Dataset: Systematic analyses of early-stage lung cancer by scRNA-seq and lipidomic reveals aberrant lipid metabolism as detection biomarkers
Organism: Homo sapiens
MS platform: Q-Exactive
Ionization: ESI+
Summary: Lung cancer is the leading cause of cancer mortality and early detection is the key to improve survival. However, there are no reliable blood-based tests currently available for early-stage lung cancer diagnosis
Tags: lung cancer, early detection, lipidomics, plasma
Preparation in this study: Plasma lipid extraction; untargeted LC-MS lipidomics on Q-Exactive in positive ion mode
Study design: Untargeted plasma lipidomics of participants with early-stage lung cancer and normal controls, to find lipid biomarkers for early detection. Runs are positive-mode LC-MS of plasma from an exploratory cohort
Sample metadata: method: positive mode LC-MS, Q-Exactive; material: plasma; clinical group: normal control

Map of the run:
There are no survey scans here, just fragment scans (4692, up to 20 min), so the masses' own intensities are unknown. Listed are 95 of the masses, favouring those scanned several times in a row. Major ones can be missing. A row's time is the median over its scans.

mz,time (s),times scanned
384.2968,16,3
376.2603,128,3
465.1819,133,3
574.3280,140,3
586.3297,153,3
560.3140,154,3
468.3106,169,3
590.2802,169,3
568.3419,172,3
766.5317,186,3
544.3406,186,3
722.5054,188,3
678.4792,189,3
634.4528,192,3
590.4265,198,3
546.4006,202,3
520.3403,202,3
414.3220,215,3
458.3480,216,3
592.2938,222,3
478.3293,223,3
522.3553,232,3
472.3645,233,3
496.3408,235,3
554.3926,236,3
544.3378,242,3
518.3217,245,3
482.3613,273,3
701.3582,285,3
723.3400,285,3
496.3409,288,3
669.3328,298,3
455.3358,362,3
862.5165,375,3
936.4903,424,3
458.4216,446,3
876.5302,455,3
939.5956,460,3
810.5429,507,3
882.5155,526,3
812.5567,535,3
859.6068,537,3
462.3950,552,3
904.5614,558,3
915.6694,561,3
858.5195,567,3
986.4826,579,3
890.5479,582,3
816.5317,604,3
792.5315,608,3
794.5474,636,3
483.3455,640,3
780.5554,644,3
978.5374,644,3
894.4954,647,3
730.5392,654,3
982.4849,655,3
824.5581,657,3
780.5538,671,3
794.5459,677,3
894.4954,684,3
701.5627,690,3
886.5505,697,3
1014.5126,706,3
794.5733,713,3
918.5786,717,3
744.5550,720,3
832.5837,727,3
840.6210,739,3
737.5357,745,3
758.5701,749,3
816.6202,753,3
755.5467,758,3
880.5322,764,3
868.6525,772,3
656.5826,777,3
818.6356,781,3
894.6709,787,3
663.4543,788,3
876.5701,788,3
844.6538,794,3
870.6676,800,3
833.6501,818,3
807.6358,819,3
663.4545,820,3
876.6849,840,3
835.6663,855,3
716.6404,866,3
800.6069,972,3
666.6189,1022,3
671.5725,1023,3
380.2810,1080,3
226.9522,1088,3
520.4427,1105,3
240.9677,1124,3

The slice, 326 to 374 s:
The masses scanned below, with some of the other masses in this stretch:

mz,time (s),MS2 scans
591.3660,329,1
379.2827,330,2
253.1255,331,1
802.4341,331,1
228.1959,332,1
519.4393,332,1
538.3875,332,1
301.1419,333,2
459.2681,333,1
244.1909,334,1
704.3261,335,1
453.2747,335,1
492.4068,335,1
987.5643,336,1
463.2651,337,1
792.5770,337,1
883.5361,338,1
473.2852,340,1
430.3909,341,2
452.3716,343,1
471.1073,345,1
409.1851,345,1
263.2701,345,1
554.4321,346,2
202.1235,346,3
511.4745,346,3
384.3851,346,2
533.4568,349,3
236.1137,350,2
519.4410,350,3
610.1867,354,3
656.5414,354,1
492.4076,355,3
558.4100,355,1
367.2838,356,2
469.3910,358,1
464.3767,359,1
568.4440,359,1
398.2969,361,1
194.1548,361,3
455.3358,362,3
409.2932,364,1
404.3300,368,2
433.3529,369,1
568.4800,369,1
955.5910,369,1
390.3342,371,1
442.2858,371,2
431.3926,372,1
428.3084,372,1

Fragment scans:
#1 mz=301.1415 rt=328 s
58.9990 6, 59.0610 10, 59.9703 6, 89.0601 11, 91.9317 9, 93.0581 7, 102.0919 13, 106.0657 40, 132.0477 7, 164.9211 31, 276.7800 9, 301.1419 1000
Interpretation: Small ions: 106.0657 C7H8N+, 89.0601 C4H9O2+, 59.0610 C2H7N2+. Commonly read as 89.0601 (polyethylene glycol unit), though other structures fit. No confident formula. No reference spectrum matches.

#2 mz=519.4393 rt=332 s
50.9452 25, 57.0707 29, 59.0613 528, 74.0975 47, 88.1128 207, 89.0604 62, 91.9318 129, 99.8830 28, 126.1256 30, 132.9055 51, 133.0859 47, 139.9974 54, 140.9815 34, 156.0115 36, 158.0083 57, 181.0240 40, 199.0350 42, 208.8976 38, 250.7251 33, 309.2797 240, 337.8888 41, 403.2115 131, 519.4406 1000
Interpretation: Ion formula C31H60NaO4+; adduct and structure open. This ion alone may not settle the call.

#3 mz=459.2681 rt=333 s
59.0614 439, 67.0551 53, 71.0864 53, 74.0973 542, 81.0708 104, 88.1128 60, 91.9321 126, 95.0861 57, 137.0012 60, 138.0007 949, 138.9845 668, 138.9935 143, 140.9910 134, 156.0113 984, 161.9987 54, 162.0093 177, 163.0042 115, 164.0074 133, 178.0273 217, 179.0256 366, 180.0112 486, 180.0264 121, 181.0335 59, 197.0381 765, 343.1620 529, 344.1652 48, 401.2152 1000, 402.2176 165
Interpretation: Small ions: 95.0861 C7H11+, 88.1128 C5H14N+, 81.0708 C6H9+, 74.0973 C4H12N+, 71.0864 C5H11+, 67.0551 C5H7+, 59.0614 C2H7N2+. No confident formula. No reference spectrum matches.

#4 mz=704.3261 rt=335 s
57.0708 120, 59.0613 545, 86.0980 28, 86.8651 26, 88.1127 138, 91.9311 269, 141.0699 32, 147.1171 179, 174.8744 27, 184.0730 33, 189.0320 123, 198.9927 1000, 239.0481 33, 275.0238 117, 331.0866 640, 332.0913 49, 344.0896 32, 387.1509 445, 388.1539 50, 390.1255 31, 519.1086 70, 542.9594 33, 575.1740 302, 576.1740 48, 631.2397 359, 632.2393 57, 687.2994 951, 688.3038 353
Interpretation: Mass differences fit NH3 to 687.2994. Small ions: 147.1171 C11H15+, 88.1127 C5H14N+, 59.0613 C2H7N2+, 57.0708 C4H9+. No confident formula. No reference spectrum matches.

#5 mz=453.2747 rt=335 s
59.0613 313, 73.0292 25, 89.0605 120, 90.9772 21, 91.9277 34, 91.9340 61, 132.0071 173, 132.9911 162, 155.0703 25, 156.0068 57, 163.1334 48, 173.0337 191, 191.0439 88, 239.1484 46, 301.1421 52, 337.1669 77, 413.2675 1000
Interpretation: Small ions: 89.0605 C4H9O2+, 59.0613 C2H7N2+. No confident formula. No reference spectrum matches.

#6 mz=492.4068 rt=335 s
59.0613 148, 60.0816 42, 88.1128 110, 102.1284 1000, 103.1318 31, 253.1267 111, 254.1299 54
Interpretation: Tentative composition C30H54NO4+.
Assigned peaks: 60.0816 C3H10N+; 88.1128 C5H14N+; 102.1284 C6H16N+

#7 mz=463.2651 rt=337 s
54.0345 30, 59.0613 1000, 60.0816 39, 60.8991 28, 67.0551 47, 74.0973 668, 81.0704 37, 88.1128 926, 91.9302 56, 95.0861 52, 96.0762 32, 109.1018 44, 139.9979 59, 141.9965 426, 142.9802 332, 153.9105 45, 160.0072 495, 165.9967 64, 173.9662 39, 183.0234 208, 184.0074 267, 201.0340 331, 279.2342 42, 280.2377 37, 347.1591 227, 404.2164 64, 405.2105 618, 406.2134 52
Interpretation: Small ions: 95.0861 C7H11+, 88.1128 C5H14N+, 74.0973 C4H12N+, 59.0613 C2H7N2+. No confident formula. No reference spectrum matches.

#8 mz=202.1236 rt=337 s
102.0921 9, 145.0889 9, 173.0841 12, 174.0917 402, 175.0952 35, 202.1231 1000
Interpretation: [M+H]+ of C13H15NO; best candidate, uncertain: 6-ethoxy-2,4-dimethylquinoline, CCOc1ccc2nc(C)cc(C)c2c1. Class: Quinolines and derivatives.
Candidates for C13H15NO [M+H]+, with the chance of each: 67% 6-ethoxy-2,4-dimethylquinoline, CCOc1ccc2nc(C)cc(C)c2c1; 33% other
Assigned peaks: 174.0917 C11H12NO+ (C2H4 lost); 202.1231 C13H16NO+ (precursor)

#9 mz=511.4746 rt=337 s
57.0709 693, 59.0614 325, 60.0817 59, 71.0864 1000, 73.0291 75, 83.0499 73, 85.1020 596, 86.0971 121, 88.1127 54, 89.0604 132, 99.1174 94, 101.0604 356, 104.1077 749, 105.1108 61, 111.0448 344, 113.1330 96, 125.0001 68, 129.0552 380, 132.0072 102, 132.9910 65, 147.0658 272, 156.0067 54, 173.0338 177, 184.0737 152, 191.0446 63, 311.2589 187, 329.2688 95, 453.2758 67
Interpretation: Small ions: 113.1330 C8H17+, 104.1077 C5H14NO+, 99.1174 C7H15+, 89.0604 C4H9O2+, 88.1127 C5H14N+, 86.0971 C5H12N+, 85.1020 C6H13+, 73.0291 C3H5O2+, 71.0864 C5H11+, 60.0817 C3H10N+, 59.0614 C2H7N2+, 57.0709 C4H9+. Commonly read as 104.1077 (choline), though other structures fit. No confident formula. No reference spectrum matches.

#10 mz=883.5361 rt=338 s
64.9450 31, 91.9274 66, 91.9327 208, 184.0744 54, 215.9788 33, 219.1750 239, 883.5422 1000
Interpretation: Tentative composition C52H76NaO10+. This ion alone may not settle the call.

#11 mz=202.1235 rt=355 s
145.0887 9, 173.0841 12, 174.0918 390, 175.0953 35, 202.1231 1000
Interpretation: [M+H]+ of C13H15NO; best candidate, uncertain: 6-ethoxy-2,4-dimethylquinoline, CCOc1ccc2nc(C)cc(C)c2c1.
Candidates for C13H15NO [M+H]+, with the chance of each: 67% 6-ethoxy-2,4-dimethylquinoline, CCOc1ccc2nc(C)cc(C)c2c1; 33% other
Assigned peaks: 174.0918 C11H12NO+ (C2H4 lost); 202.1231 C13H16NO+ (precursor)

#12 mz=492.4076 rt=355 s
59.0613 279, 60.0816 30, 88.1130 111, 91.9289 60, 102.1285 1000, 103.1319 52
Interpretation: Tentative composition C30H54NO4+.
Assigned peaks: 88.1130 C5H14N+; 102.1285 C6H16N+

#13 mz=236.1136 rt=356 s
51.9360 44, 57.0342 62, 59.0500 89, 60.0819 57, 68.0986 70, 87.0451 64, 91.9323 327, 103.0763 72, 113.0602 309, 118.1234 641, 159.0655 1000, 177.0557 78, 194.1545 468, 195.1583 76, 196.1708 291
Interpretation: Tentative composition C9H18NO6+.
Assigned peaks: 57.0342 C3H5O+; 59.0500 C3H7O+; 87.0451 C4H7O2+; 103.0763 C5H11O2+; 113.0602 C6H9O2+; 159.0655 C7H11O4+ (C2H7NO2 lost)

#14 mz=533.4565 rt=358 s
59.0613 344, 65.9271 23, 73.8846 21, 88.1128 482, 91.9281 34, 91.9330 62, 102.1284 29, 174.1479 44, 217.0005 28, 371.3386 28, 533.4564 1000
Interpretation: Tentative composition C32H62NaO4+. This ion alone may not settle the call.

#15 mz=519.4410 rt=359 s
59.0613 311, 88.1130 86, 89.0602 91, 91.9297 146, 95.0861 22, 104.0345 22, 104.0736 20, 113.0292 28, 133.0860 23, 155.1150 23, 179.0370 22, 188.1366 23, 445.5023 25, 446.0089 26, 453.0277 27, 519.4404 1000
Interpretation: Tentative composition C31H60NaO4+. This ion alone may not settle the call.

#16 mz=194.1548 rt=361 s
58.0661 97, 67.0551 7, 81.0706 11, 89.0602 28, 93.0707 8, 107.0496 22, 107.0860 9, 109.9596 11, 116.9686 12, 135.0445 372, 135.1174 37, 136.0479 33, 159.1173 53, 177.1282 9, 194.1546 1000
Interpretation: Ion C12H20NO+, likely [M+H]+ of C12H19NO; structure open.

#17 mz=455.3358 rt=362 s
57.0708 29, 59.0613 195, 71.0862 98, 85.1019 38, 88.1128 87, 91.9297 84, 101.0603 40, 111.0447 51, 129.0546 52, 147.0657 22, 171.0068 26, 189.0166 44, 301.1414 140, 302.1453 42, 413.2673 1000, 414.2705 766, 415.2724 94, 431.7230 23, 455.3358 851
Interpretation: Tentative composition C24H48NaO6+. This ion alone may not settle the call. Some main peaks are unassigned, so the spectrum may be mixed.

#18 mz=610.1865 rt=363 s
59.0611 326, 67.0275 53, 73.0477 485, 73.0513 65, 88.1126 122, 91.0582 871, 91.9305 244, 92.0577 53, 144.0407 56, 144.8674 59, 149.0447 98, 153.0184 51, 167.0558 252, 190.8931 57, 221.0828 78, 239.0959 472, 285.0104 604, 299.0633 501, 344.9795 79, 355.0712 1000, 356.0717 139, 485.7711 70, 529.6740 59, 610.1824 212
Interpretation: Likely siloxane background ion.

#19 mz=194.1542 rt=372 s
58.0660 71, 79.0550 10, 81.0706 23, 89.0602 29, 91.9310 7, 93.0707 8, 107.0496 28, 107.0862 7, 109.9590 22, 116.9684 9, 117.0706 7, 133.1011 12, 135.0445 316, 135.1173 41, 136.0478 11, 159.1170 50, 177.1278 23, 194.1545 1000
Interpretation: Ion C12H20NO+, likely [M+H]+ of C12H19NO; structure open.

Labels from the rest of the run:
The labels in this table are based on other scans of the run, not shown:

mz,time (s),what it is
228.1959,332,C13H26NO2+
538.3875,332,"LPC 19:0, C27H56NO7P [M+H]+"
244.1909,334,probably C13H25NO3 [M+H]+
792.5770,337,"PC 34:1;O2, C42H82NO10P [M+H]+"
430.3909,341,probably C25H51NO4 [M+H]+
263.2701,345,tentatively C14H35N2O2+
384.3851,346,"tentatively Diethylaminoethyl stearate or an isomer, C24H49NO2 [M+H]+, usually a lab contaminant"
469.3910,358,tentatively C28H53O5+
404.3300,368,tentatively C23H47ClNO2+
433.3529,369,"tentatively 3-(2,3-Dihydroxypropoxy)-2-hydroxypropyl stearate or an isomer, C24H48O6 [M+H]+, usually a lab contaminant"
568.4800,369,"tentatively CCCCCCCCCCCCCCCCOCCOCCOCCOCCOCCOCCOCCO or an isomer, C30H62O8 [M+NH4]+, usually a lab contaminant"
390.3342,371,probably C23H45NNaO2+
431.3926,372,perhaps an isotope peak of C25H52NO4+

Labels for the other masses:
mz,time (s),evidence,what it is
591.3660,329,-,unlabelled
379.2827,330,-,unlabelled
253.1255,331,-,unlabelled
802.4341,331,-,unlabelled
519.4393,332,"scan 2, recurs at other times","probably C31H60NaO4+ (perhaps background, or a peak's tail)"
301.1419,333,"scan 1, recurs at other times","unlabelled (perhaps background, or a peak's tail)"
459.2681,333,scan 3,unlabelled
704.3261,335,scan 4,unlabelled
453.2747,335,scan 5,unlabelled
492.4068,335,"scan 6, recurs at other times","tentatively C30H54NO4+ (perhaps background, or a peak's tail)"
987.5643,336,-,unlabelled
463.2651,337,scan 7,unlabelled
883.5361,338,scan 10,tentatively C52H76NaO10+
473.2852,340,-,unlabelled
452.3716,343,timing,probably [M+Na]+ of the molecule that gives 430.3909 (C25H51NO4)
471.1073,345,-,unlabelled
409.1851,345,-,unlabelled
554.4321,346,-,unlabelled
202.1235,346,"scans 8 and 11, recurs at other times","tentatively 6-ethoxy-2,4-dimethylquinoline, C13H15NO [M+H]+ (perhaps background, or a peak's tail)"
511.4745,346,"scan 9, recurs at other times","unlabelled (perhaps background, or a peak's tail)"
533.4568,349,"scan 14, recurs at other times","tentatively C32H62NaO4+ (perhaps background, or a peak's tail)"
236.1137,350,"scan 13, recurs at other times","tentatively C9H18NO6+ (perhaps background, or a peak's tail)"
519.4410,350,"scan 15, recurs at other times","tentatively C31H60NaO4+ (perhaps background, or a peak's tail)"
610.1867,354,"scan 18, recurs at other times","probably a siloxane background ion (perhaps background, or a peak's tail)"
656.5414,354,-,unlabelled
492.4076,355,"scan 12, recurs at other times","tentatively C30H54NO4+ (perhaps background, or a peak's tail)"
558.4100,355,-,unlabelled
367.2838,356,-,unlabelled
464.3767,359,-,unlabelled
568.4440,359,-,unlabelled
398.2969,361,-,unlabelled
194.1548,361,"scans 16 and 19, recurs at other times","probably C12H19NO [M+H]+ (perhaps background, or a peak's tail)"
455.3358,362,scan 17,tentatively C24H48NaO6+ (the spectrum may be mixed)
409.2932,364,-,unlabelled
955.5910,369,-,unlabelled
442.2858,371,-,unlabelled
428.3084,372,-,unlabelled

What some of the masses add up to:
- At 341 s, 2 masses probably come from one molecule, C25H51NO4: 430.3909 [M+H]+ and 452.3716 [M+Na]+.